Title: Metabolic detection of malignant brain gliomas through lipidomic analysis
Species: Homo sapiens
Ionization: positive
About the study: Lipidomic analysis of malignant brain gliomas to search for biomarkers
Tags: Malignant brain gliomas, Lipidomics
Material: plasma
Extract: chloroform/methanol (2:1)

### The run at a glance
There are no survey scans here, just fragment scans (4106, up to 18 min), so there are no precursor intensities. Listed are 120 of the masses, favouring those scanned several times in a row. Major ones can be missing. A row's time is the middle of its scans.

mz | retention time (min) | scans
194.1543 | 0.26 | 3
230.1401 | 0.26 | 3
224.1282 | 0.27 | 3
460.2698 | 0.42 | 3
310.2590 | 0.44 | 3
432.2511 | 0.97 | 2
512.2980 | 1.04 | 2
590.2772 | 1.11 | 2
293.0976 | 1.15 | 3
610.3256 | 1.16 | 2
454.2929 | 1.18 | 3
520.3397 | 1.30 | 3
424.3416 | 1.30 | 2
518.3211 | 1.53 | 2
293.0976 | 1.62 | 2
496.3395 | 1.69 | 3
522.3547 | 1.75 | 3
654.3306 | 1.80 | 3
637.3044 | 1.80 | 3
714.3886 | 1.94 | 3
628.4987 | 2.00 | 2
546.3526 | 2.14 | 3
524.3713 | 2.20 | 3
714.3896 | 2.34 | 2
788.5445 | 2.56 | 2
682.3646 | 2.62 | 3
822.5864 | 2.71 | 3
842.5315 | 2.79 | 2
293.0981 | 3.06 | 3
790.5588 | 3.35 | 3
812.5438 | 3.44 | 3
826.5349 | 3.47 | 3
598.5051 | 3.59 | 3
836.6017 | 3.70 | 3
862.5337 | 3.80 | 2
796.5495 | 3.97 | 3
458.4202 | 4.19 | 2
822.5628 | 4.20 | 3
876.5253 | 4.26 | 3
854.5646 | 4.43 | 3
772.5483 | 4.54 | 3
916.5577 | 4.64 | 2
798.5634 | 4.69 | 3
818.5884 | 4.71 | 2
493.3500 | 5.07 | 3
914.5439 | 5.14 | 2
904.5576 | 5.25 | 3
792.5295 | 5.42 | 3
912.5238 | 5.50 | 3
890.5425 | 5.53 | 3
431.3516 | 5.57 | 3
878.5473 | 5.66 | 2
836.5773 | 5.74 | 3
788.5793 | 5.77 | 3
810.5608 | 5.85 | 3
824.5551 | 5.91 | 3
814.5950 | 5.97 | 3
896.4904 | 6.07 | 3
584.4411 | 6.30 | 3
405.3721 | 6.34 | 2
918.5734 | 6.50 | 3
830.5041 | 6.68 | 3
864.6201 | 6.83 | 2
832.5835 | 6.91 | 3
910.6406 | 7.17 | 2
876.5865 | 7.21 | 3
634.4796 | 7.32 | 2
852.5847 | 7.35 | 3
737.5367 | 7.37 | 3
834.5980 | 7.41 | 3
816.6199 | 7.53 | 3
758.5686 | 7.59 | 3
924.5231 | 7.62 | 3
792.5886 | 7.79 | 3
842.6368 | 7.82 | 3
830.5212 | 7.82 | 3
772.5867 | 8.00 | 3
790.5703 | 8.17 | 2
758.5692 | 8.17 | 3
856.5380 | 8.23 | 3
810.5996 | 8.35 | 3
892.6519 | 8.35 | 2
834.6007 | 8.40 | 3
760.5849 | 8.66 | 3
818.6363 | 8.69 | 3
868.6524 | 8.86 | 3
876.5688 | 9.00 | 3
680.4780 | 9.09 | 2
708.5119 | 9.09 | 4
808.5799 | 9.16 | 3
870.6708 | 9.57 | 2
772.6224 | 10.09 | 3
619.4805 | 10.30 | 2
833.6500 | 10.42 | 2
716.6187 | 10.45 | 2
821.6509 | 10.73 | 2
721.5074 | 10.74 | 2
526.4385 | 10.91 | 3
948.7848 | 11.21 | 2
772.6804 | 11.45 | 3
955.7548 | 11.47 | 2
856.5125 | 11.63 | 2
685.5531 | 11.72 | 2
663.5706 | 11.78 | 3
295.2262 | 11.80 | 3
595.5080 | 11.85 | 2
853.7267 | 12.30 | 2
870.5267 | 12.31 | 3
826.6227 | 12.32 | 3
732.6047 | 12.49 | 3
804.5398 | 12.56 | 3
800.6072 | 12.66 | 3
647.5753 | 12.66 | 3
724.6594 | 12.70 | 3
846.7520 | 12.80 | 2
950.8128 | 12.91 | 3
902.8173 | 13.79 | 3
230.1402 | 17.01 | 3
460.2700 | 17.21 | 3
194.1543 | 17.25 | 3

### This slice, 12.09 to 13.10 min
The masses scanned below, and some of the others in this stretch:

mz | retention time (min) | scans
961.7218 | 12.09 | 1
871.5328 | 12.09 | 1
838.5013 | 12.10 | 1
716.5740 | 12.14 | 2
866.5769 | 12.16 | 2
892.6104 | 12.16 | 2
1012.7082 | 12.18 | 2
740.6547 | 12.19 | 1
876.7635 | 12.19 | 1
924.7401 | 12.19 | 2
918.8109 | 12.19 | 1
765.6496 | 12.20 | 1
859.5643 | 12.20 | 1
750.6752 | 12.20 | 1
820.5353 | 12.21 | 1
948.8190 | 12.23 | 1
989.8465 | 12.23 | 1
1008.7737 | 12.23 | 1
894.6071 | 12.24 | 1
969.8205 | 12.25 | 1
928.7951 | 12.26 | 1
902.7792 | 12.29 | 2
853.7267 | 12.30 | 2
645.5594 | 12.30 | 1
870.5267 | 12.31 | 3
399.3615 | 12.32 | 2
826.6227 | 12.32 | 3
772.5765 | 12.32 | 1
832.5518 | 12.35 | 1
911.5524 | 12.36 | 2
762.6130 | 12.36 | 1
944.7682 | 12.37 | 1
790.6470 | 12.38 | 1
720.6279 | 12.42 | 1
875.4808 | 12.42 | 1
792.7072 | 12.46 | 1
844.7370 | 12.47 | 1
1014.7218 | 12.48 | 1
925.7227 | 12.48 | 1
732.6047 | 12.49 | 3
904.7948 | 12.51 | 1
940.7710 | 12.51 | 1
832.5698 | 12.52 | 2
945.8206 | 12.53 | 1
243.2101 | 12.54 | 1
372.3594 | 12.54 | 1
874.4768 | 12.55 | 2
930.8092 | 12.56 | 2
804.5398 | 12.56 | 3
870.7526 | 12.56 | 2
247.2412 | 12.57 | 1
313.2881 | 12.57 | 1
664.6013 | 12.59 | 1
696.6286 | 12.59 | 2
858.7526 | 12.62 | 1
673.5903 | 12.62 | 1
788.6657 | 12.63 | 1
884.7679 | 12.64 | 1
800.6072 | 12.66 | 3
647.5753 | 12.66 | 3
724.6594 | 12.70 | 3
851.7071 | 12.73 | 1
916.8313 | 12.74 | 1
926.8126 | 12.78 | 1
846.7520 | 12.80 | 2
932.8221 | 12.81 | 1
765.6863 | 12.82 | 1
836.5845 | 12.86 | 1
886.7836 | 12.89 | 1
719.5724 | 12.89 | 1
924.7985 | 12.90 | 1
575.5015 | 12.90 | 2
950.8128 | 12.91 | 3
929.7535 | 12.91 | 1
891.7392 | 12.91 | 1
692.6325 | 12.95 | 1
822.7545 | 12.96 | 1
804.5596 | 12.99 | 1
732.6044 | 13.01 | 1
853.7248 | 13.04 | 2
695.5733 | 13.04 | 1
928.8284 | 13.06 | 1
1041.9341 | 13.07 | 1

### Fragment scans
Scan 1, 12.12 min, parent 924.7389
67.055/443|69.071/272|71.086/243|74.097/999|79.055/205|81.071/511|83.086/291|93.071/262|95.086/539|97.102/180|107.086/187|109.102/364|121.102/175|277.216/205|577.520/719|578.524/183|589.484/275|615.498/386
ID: Best ion formula, uncertain: C61H98NO5+. This ion alone may not settle the call. Confidence 0.77.
Peak formulas, by exact mass: m/z 615.498 C39H67O5+ | m/z 589.484 C37H65O5+ | m/z 577.520 C37H69O4+ | m/z 277.216 C18H29O2+ | m/z 121.102 C9H13+ | m/z 109.102 C8H13+ | m/z 107.086 C8H11+ | m/z 97.102 C7H13+ | m/z 95.086 C7H11+ | m/z 93.071 C7H9+ | m/z 83.086 C6H11+ | m/z 81.071 C6H9+ | m/z 79.055 C6H7+ | m/z 74.097 C4H12N+ | m/z 71.086 C5H11+ | m/z 69.071 C5H9+ | m/z 67.055 C5H7+

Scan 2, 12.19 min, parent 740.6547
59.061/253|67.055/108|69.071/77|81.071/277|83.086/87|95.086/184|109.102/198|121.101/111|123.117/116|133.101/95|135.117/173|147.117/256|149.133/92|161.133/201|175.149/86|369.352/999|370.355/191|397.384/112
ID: Ion C48H86NO4+, likely [M+NH4]+ of C48H82O4; structure open. Confidence 0.71.
Peak formulas, by exact mass: m/z 397.384 C29H49+ | m/z 369.352 C27H45+ | m/z 175.149 C13H19+ | m/z 161.133 C12H17+ | m/z 149.133 C11H17+ | m/z 147.117 C11H15+ | m/z 135.117 C10H15+ | m/z 133.101 C10H13+ | m/z 123.117 C9H15+ | m/z 121.101 C9H13+ | m/z 109.102 C8H13+ | m/z 95.086 C7H11+ | m/z 83.086 C6H11+ | m/z 81.071 C6H9+ | m/z 69.071 C5H9+ | m/z 67.055 C5H7+

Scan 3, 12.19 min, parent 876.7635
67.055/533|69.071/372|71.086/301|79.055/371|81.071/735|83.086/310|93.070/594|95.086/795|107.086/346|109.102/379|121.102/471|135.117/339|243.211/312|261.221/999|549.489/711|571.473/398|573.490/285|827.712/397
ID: Best ion formula, uncertain: C54H102NO7+.
Peak formulas, by exact mass: m/z 827.712 C53H95O6+ | m/z 573.490 C37H65O4+ | m/z 549.489 C35H65O4+ | m/z 261.221 C18H29O+ | m/z 243.211 C18H27+ | m/z 135.117 C10H15+ | m/z 121.102 C9H13+ | m/z 109.102 C8H13+ | m/z 107.086 C8H11+ | m/z 95.086 C7H11+ | m/z 93.070 C7H9+ | m/z 83.086 C6H11+ | m/z 81.071 C6H9+ | m/z 79.055 C6H7+ | m/z 71.086 C5H11+ | m/z 69.071 C5H9+ | m/z 67.055 C5H7+

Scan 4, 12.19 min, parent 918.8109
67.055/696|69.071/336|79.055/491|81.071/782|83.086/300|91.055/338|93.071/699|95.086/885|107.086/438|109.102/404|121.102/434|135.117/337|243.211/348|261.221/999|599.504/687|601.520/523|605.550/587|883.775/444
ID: Ion C57H108NO7+, likely [M+NH4]+ of C57H104O7; structure open. Confidence 0.76.
Peak formulas, by exact mass: m/z 883.775 C57H103O6+ loss of H2O + NH3 | m/z 605.550 C39H73O4+ | m/z 601.520 C39H69O4+ | m/z 261.221 C18H29O+ | m/z 243.211 C18H27+ | m/z 135.117 C10H15+ | m/z 121.102 C9H13+ | m/z 109.102 C8H13+ | m/z 107.086 C8H11+ | m/z 95.086 C7H11+ | m/z 93.071 C7H9+ | m/z 91.055 C7H7+ | m/z 83.086 C6H11+ | m/z 81.071 C6H9+ | m/z 79.055 C6H7+ | m/z 69.071 C5H9+ | m/z 67.055 C5H7+

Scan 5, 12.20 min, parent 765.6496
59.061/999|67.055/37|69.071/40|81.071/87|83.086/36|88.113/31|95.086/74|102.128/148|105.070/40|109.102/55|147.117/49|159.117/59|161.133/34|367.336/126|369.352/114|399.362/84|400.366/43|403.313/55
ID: Fragments with one fitting formula: 159.117 C12H15+, 109.102 C8H13+, 102.128 C6H16N+, 95.086 C7H11+, 81.071 C6H9+, 59.061 C2H7N2+. Formula: undetermined. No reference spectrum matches.

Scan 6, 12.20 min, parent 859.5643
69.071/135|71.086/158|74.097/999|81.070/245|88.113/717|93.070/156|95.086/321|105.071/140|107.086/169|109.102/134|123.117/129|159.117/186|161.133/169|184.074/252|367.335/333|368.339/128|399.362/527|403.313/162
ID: Fragments with one fitting formula: 161.133 C12H17+, 159.117 C12H15+, 123.117 C9H15+, 109.102 C8H13+, 107.086 C8H11+, 105.071 C8H9+, 95.086 C7H11+, 93.070 C7H9+, 88.113 C5H14N+, 81.070 C6H9+, 74.097 C4H12N+, 71.086 C5H11+, 69.071 C5H9+. Formula: undetermined. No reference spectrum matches.

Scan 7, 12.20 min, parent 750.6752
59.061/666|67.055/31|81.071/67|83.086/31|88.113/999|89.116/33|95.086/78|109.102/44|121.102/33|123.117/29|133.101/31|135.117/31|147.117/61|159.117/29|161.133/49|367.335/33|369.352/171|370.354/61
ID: Fragments with one fitting formula: 147.117 C11H15+, 95.086 C7H11+, 88.113 C5H14N+, 81.071 C6H9+, 59.061 C2H7N2+. Formula: undetermined. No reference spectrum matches.

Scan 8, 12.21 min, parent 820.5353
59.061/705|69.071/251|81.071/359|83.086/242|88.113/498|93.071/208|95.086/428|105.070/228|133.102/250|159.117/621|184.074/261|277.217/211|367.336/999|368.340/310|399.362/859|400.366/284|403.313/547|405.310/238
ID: Fragments with one fitting formula: 159.117 C12H15+, 133.102 C10H13+, 105.070 C8H9+, 95.086 C7H11+, 93.071 C7H9+, 88.113 C5H14N+, 83.086 C6H11+, 81.071 C6H9+, 69.071 C5H9+, 59.061 C2H7N2+. Formula: undetermined. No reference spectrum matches.

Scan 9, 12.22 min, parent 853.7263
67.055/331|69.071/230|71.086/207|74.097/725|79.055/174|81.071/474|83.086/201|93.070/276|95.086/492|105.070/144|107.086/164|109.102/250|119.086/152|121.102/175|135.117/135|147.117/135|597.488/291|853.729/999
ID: Best ion formula, uncertain: C53H98NaO6+. A better scan would help confirm this. Confidence 0.86.
Peak formulas, by exact mass: m/z 853.729 precursor | m/z 597.488 C37H66NaO4+ | m/z 147.117 C11H15+ | m/z 135.117 C10H15+ | m/z 121.102 C9H13+ | m/z 119.086 C9H11+ | m/z 109.102 C8H13+ | m/z 107.086 C8H11+ | m/z 105.070 C8H9+ | m/z 95.086 C7H11+ | m/z 93.070 C7H9+ | m/z 83.086 C6H11+ | m/z 81.071 C6H9+ | m/z 79.055 C6H7+ | m/z 71.086 C5H11+ | m/z 69.071 C5H9+ | m/z 67.055 C5H7+

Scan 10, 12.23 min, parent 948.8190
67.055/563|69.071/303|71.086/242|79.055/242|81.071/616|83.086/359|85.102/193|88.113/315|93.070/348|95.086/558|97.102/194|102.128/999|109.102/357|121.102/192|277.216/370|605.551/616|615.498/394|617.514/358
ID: Best ion formula, uncertain: C58H110NO8+. Confidence 0.78.
Peak formulas, by exact mass: m/z 617.514 C39H69O5+ | m/z 605.551 C39H73O4+ | m/z 277.216 C18H29O2+ | m/z 121.102 C9H13+ | m/z 109.102 C8H13+ | m/z 97.102 C7H13+ | m/z 95.086 C7H11+ | m/z 93.070 C7H9+ | m/z 85.102 C6H13+ | m/z 83.086 C6H11+ | m/z 81.071 C6H9+ | m/z 79.055 C6H7+ | m/z 71.086 C5H11+ | m/z 69.071 C5H9+ | m/z 67.055 C5H7+

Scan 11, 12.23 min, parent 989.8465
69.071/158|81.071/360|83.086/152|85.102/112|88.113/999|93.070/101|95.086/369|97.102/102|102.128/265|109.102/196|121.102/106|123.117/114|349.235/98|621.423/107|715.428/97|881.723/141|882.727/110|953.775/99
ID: Best ion formula, uncertain: C60H113N2O8+. This ion alone may not settle the call. Confidence 0.75.
Peak formulas, by exact mass: m/z 621.423 C35H59NO8+• | m/z 349.235 C16H33N2O6+ | m/z 123.117 C9H15+ | m/z 121.102 C9H13+ | m/z 109.102 C8H13+ | m/z 102.128 C6H16N+ | m/z 97.102 C7H13+ | m/z 95.086 C7H11+ | m/z 93.070 C7H9+ | m/z 88.113 C5H14N+ | m/z 85.102 C6H13+ | m/z 83.086 C6H11+ | m/z 81.071 C6H9+ | m/z 69.071 C5H9+

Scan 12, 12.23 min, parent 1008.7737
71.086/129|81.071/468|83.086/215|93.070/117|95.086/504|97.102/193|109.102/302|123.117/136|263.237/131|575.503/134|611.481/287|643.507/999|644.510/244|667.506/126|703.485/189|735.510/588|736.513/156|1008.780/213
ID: Fragments with one fitting formula: 123.117 C9H15+, 109.102 C8H13+, 97.102 C7H13+, 95.086 C7H11+, 93.070 C7H9+, 83.086 C6H11+, 81.071 C6H9+, 71.086 C5H11+. Formula: undetermined. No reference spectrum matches.

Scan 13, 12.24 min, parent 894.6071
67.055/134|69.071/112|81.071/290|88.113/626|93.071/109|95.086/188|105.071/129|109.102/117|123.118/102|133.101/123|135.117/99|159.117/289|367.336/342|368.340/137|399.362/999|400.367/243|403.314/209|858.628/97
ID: Fragments with one fitting formula: 135.117 C10H15+, 133.101 C10H13+, 123.118 C9H15+, 109.102 C8H13+, 105.071 C8H9+, 95.086 C7H11+, 93.071 C7H9+, 88.113 C5H14N+, 81.071 C6H9+, 69.071 C5H9+, 67.055 C5H7+. Formula: undetermined. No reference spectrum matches.

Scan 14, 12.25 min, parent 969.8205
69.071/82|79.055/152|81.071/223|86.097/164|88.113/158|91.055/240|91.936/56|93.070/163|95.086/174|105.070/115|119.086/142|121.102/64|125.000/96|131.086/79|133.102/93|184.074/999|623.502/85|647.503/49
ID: Fragments with one fitting formula: 133.102 C10H13+, 131.086 C10H11+, 121.102 C9H13+, 119.086 C9H11+, 105.070 C8H9+, 95.086 C7H11+, 93.070 C7H9+, 91.055 C7H7+, 88.113 C5H14N+, 86.097 C5H12N+, 81.071 C6H9+, 79.055 C6H7+, 69.071 C5H9+. Commonly read as 91.055 (benzyl or tropylium), though other structures fit. Formula: undetermined. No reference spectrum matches.

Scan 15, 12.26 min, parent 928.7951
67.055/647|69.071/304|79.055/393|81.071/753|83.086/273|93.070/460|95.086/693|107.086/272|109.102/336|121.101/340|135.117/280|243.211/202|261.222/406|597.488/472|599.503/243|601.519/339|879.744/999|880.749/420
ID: Best ion formula, uncertain: C58H106NO7+. Confidence 0.59.
Peak formulas, by exact mass: m/z 879.744 C57H99O6+ | m/z 601.519 C39H69O4+ | m/z 599.503 C39H67O4+ | m/z 597.488 C39H65O4+ | m/z 261.222 C18H29O+ | m/z 243.211 C18H27+ | m/z 135.117 C10H15+ | m/z 121.101 C9H13+ | m/z 109.102 C8H13+ | m/z 107.086 C8H11+ | m/z 95.086 C7H11+ | m/z 93.070 C7H9+ | m/z 83.086 C6H11+ | m/z 81.071 C6H9+ | m/z 79.055 C6H7+ | m/z 69.071 C5H9+ | m/z 67.055 C5H7+

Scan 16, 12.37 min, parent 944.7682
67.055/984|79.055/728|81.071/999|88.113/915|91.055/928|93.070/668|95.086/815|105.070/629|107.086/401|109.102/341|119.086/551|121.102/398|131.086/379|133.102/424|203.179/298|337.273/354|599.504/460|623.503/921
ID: Ion formula C61H102NO6+; adduct and structure open. Confidence 1.00. Class: Glycerolipids.
Peak formulas, by exact mass: m/z 623.503 C41H67O4+ | m/z 599.504 C39H67O4+ | m/z 337.273 C21H37O3+ | m/z 203.179 C15H23+ | m/z 133.102 C10H13+ | m/z 131.086 C10H11+ | m/z 121.102 C9H13+ | m/z 119.086 C9H11+ | m/z 109.102 C8H13+ | m/z 107.086 C8H11+ | m/z 105.070 C8H9+ | m/z 95.086 C7H11+ | m/z 93.070 C7H9+ | m/z 91.055 C7H7+ | m/z 81.071 C6H9+ | m/z 79.055 C6H7+ | m/z 67.055 C5H7+

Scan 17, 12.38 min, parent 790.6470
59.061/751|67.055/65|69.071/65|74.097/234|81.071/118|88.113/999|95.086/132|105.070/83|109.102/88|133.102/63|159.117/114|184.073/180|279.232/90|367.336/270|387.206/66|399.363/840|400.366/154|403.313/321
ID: Fragments with one fitting formula: 159.117 C12H15+, 133.102 C10H13+, 109.102 C8H13+, 105.070 C8H9+, 95.086 C7H11+, 88.113 C5H14N+, 81.071 C6H9+, 74.097 C4H12N+, 69.071 C5H9+, 67.055 C5H7+, 59.061 C2H7N2+. Formula: undetermined. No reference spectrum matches.

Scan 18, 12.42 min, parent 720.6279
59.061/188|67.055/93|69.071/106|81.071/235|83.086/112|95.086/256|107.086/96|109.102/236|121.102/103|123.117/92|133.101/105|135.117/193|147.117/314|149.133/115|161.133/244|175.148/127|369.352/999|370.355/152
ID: Ion C48H82NO3+, likely [M+NH4]+ of C48H78O3; structure open. Confidence 0.97. Class: Steroids and steroid derivatives.
Peak formulas, by exact mass: m/z 369.352 C27H45+ | m/z 175.148 C13H19+ | m/z 161.133 C12H17+ | m/z 149.133 C11H17+ | m/z 147.117 C11H15+ | m/z 135.117 C10H15+ | m/z 133.101 C10H13+ | m/z 123.117 C9H15+ | m/z 121.102 C9H13+ | m/z 109.102 C8H13+ | m/z 107.086 C8H11+ | m/z 95.086 C7H11+ | m/z 83.086 C6H11+ | m/z 81.071 C6H9+ | m/z 69.071 C5H9+ | m/z 67.055 C5H7+

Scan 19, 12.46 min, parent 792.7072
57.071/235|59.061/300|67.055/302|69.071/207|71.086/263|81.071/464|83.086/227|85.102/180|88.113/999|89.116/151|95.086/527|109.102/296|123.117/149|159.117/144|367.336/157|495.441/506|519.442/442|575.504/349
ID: Ion formula C49H94NO6+; adduct and structure open. Confidence 0.99. Class: Glycerolipids.
Peak formulas, by exact mass: m/z 575.504 C37H67O4+ | m/z 519.442 C33H59O4+ | m/z 495.441 C31H59O4+ | m/z 367.336 C27H43+ | m/z 159.117 C12H15+ | m/z 123.117 C9H15+ | m/z 109.102 C8H13+ | m/z 95.086 C7H11+ | m/z 85.102 C6H13+ | m/z 83.086 C6H11+ | m/z 81.071 C6H9+ | m/z 71.086 C5H11+ | m/z 69.071 C5H9+ | m/z 67.055 C5H7+ | m/z 57.071 C4H9+

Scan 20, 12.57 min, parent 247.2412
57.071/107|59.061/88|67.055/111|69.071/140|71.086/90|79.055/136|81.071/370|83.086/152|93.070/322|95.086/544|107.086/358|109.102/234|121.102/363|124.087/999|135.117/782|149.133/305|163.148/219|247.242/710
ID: Ion formula C18H31+; adduct and structure open. Confidence 1.00.
Peak formulas, by exact mass: m/z 247.242 precursor | m/z 163.148 C12H19+ loss of C6H12 | m/z 149.133 C11H17+ loss of C7H14 | m/z 135.117 C10H15+ loss of C8H16 | m/z 121.102 C9H13+ loss of C9H18 | m/z 109.102 C8H13+ loss of C10H18 | m/z 107.086 C8H11+ loss of C10H20 | m/z 95.086 C7H11+ loss of C11H20 | m/z 93.070 C7H9+ loss of C11H22 | m/z 83.086 C6H11+ loss of C12H20 | m/z 81.071 C6H9+ loss of C12H22 | m/z 79.055 C6H7+ loss of C12H24 | m/z 71.086 C5H11+ loss of C13H20 | m/z 69.071 C5H9+ loss of C13H22 | m/z 67.055 C5H7+ loss of C13H24 | m/z 57.071 C4H9+ loss of C14H22

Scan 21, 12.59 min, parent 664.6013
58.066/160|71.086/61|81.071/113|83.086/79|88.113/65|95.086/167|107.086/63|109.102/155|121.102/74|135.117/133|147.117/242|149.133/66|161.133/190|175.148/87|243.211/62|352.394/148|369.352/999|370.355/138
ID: Ion formula C45H78NO2+; adduct and structure open. Confidence 1.00. Class: Steroids and steroid derivatives.
Peak formulas, by exact mass: m/z 369.352 C27H45+ | m/z 352.394 C24H50N+ | m/z 243.211 C18H27+ | m/z 175.148 C13H19+ | m/z 161.133 C12H17+ | m/z 149.133 C11H17+ | m/z 147.117 C11H15+ | m/z 135.117 C10H15+ | m/z 121.102 C9H13+ | m/z 109.102 C8H13+ | m/z 107.086 C8H11+ | m/z 95.086 C7H11+ | m/z 83.086 C6H11+ | m/z 81.071 C6H9+ | m/z 71.086 C5H11+

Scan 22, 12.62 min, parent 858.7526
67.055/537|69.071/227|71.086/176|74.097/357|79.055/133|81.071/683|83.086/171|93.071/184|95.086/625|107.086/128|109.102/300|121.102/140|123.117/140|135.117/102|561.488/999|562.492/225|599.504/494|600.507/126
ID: Ion formula C54H100NO6+; adduct and structure open. Confidence 1.00. Class: Glycerolipids.
Peak formulas, by exact mass: m/z 599.504 C39H67O4+ | m/z 561.488 C36H65O4+ | m/z 135.117 C10H15+ | m/z 123.117 C9H15+ | m/z 121.102 C9H13+ | m/z 109.102 C8H13+ | m/z 107.086 C8H11+ | m/z 95.086 C7H11+ | m/z 93.071 C7H9+ | m/z 83.086 C6H11+ | m/z 81.071 C6H9+ | m/z 79.055 C6H7+ | m/z 71.086 C5H11+ | m/z 69.071 C5H9+ | m/z 67.055 C5H7+

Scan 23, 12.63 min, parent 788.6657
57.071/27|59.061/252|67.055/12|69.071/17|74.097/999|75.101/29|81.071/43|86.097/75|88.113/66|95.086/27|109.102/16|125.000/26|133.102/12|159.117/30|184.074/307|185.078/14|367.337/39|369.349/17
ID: Fragments with one fitting formula: 88.113 C5H14N+, 86.097 C5H12N+, 74.097 C4H12N+, 59.061 C2H7N2+. Formula: undetermined. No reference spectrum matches.

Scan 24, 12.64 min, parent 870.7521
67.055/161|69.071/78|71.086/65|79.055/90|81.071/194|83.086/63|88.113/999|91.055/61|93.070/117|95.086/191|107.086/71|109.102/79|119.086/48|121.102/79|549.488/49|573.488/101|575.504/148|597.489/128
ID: Ion formula C55H100NO6+; adduct and structure open. Confidence 0.98. Class: Glycerolipids.
Peak formulas, by exact mass: m/z 597.489 C39H65O4+ | m/z 575.504 C37H67O4+ | m/z 573.488 C37H65O4+ | m/z 549.488 C35H65O4+ | m/z 121.102 C9H13+ | m/z 119.086 C9H11+ | m/z 109.102 C8H13+ | m/z 107.086 C8H11+ | m/z 95.086 C7H11+ | m/z 93.070 C7H9+ | m/z 91.055 C7H7+ | m/z 83.086 C6H11+ | m/z 81.071 C6H9+ | m/z 79.055 C6H7+ | m/z 71.086 C5H11+ | m/z 69.071 C5H9+ | m/z 67.055 C5H7+

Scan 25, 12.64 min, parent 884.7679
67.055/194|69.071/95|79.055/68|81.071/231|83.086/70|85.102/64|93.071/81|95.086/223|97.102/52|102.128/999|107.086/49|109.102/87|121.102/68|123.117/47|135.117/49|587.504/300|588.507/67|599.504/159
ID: Ion formula C56H102NO6+; adduct and structure open. Confidence 1.00. Class: Glycerolipids.
Peak formulas, by exact mass: m/z 599.504 C39H67O4+ | m/z 587.504 C38H67O4+ | m/z 135.117 C10H15+ | m/z 123.117 C9H15+ | m/z 121.102 C9H13+ | m/z 109.102 C8H13+ | m/z 107.086 C8H11+ | m/z 97.102 C7H13+ | m/z 95.086 C7H11+ | m/z 93.071 C7H9+ | m/z 85.102 C6H13+ | m/z 83.086 C6H11+ | m/z 81.071 C6H9+ | m/z 79.055 C6H7+ | m/z 69.071 C5H9+ | m/z 67.055 C5H7+

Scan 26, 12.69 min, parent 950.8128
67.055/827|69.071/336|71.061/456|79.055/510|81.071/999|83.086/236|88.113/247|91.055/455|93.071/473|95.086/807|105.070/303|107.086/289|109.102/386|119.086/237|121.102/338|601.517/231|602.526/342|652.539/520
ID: Ion formula C61H108NO6+; adduct and structure open. Confidence 0.98. Class: Glycerolipids. A better scan would help confirm this.
Peak formulas, by exact mass: m/z 602.526 C39H70O4+• | m/z 121.102 C9H13+ | m/z 119.086 C9H11+ | m/z 109.102 C8H13+ | m/z 107.086 C8H11+ | m/z 105.070 C8H9+ | m/z 95.086 C7H11+ | m/z 93.071 C7H9+ | m/z 91.055 C7H7+ | m/z 83.086 C6H11+ | m/z 81.071 C6H9+ | m/z 79.055 C6H7+ | m/z 69.071 C5H9+ | m/z 67.055 C5H7+

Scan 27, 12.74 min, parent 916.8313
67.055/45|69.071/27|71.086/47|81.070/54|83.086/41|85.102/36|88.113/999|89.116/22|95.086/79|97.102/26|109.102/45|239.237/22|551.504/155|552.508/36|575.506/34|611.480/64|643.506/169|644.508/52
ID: Fragments with one fitting formula: 95.086 C7H11+, 88.113 C5H14N+, 81.070 C6H9+. Formula: undetermined. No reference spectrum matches.

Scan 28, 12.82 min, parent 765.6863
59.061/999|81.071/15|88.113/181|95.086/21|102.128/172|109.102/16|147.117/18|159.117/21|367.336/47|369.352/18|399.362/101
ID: Best ion formula, uncertain: C50H89N2O3+. This ion alone may not settle the call. Confidence 0.82.
Peak formulas, by exact mass: m/z 102.128 C6H16N+ | m/z 88.113 C5H14N+ | m/z 59.061 C2H7N2+

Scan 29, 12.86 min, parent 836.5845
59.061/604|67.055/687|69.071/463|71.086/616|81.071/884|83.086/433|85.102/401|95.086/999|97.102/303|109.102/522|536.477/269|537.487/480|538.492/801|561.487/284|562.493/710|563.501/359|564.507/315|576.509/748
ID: Fragments with one fitting formula: 109.102 C8H13+, 97.102 C7H13+, 95.086 C7H11+, 85.102 C6H13+, 83.086 C6H11+, 81.071 C6H9+, 71.086 C5H11+, 69.071 C5H9+, 67.055 C5H7+, 59.061 C2H7N2+. Formula: undetermined. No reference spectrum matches.

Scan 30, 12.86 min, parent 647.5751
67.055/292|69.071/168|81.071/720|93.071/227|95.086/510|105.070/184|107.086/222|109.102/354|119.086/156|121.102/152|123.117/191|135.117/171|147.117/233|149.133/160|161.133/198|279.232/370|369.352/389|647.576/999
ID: Tentatively the lipid CE 18:3 (C45H74O2, [M+H]+). Confidence 0.58.
Peak formulas, by exact mass: m/z 647.576 precursor | m/z 369.352 C27H45+ | m/z 279.232 C18H31O2+ | m/z 161.133 C12H17+ | m/z 149.133 C11H17+ | m/z 147.117 C11H15+ | m/z 135.117 C10H15+ | m/z 123.117 C9H15+ | m/z 121.102 C9H13+ | m/z 119.086 C9H11+ | m/z 109.102 C8H13+ | m/z 107.086 C8H11+ | m/z 105.070 C8H9+ | m/z 95.086 C7H11+ | m/z 93.071 C7H9+ | m/z 81.071 C6H9+ | m/z 69.071 C5H9+ | m/z 67.055 C5H7+

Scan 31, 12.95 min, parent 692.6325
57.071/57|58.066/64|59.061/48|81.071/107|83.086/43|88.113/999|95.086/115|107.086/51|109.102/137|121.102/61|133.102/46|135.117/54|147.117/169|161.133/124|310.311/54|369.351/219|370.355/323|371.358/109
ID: Ion formula C47H82NO2+; adduct and structure open. Confidence 0.95. Class: Steroids and steroid derivatives.
Peak formulas, by exact mass: m/z 369.351 C27H45+ | m/z 310.311 C20H40NO+ | m/z 161.133 C12H17+ | m/z 147.117 C11H15+ | m/z 135.117 C10H15+ | m/z 133.102 C10H13+ | m/z 121.102 C9H13+ | m/z 109.102 C8H13+ | m/z 107.086 C8H11+ | m/z 95.086 C7H11+ | m/z 83.086 C6H11+ | m/z 81.071 C6H9+ | m/z 57.071 C4H9+

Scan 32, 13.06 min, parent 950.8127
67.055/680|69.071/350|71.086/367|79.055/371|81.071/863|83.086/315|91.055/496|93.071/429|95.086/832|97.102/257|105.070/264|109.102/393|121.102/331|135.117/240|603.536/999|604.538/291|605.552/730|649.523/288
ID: Ion formula C61H108NO6+; adduct and structure open. Confidence 1.00. Class: Glycerolipids.
Peak formulas, by exact mass: m/z 649.523 C43H69O4+ | m/z 605.552 C39H73O4+ | m/z 603.536 C39H71O4+ | m/z 135.117 C10H15+ | m/z 121.102 C9H13+ | m/z 109.102 C8H13+ | m/z 105.070 C8H9+ | m/z 97.102 C7H13+ | m/z 95.086 C7H11+ | m/z 93.071 C7H9+ | m/z 91.055 C7H7+ | m/z 83.086 C6H11+ | m/z 81.071 C6H9+ | m/z 79.055 C6H7+ | m/z 71.086 C5H11+ | m/z 69.071 C5H9+ | m/z 67.055 C5H7+

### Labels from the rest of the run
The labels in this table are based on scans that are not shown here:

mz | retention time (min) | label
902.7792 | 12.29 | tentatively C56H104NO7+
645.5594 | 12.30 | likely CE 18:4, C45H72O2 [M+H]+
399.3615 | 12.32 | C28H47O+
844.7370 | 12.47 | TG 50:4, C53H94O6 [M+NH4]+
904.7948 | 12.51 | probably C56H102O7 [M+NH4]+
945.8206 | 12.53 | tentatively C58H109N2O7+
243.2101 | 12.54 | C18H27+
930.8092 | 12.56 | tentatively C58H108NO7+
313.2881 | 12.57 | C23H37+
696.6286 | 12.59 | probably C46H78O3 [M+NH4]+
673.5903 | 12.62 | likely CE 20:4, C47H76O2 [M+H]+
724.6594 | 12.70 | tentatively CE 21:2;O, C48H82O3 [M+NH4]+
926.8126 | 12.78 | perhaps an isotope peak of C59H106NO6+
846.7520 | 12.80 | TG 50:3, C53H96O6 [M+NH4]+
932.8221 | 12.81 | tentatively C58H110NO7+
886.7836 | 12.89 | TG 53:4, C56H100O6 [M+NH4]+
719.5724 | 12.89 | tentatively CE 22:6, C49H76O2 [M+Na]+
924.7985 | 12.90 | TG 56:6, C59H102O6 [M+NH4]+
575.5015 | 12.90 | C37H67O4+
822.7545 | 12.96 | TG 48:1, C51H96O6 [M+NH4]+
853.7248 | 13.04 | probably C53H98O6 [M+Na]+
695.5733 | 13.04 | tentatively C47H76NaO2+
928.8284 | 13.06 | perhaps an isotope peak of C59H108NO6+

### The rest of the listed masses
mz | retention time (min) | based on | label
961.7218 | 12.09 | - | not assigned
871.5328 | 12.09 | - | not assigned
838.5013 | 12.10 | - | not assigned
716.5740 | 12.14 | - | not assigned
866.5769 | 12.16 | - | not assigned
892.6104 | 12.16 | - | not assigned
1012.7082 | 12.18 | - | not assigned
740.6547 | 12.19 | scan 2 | probably C48H82O4 [M+NH4]+
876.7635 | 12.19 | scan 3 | tentatively C54H102NO7+
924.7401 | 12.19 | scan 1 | tentatively C61H98NO5+
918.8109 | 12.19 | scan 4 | probably C57H104O7 [M+NH4]+
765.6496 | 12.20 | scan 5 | not assigned
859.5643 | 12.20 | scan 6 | not assigned
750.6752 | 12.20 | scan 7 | not assigned
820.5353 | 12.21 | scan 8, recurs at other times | not assigned (perhaps background, or a peak's tail)
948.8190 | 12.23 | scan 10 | tentatively C58H110NO8+
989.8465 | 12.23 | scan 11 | tentatively C60H113N2O8+
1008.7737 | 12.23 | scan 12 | not assigned
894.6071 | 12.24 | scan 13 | not assigned
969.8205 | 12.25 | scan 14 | not assigned
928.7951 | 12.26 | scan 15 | tentatively C58H106NO7+
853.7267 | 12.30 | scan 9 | tentatively C53H98NaO6+
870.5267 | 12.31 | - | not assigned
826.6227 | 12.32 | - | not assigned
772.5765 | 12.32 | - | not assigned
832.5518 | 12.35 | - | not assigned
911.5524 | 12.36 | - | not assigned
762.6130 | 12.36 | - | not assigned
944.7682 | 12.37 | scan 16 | C61H102NO6+
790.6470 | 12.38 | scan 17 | not assigned
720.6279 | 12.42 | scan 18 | probably C48H78O3 [M+NH4]+
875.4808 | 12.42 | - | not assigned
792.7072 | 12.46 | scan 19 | C49H94NO6+
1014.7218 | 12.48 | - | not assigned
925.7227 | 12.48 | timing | probably [M+K]+ of the molecule that gives 904.7948 (C56H102O7)
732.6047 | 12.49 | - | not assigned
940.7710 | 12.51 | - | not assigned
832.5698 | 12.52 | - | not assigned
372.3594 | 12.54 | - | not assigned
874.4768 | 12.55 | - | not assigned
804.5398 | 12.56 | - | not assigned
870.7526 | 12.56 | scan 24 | C55H100NO6+
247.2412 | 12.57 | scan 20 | C18H31+
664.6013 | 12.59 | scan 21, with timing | probably [M+NH4]+ of the molecule that gives 647.5753 (tentatively CE 18:3)
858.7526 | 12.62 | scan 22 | C54H100NO6+
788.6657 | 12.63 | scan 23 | not assigned
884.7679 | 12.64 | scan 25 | C56H102NO6+
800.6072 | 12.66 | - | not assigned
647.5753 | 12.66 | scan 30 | tentatively CE 18:3, C45H74O2 [M+H]+
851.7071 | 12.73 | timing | probably [M+Na]+ of the molecule that gives 846.7520 (TG 50:3)
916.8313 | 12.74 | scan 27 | not assigned
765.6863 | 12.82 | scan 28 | tentatively C50H89N2O3+
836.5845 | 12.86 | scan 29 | not assigned
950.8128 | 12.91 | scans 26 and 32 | probably C61H108NO6+
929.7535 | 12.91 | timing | probably [M+Na]+ of the molecule that gives 924.7985 (TG 56:6)
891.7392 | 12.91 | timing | probably [M+Na]+ of the molecule that gives 886.7836 (TG 53:4)
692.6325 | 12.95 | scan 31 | C47H82NO2+
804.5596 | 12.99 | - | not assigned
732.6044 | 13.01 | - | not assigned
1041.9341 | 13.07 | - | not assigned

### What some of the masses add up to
- At 12.51 min, 2 masses probably come from one molecule, C56H102O7: 904.7948 [M+NH4]+ and 925.7227 [M+K]+.
- At 12.66 min, 2 masses probably come from one molecule, tentatively CE 18:3 (C45H74O2): 647.5753 [M+H]+ and 664.6013 [M+NH4]+.
- At 12.80 min, 2 masses probably come from one molecule, TG 50:3 (C53H96O6): 846.7520 [M+NH4]+ and 851.7071 [M+Na]+.
- At 12.89 min, 2 masses probably come from one molecule, TG 53:4 (C56H100O6): 886.7836 [M+NH4]+ and 891.7392 [M+Na]+.
- At 12.90 min, 2 masses probably come from one molecule, TG 56:6 (C59H102O6): 924.7985 [M+NH4]+ and 929.7535 [M+Na]+.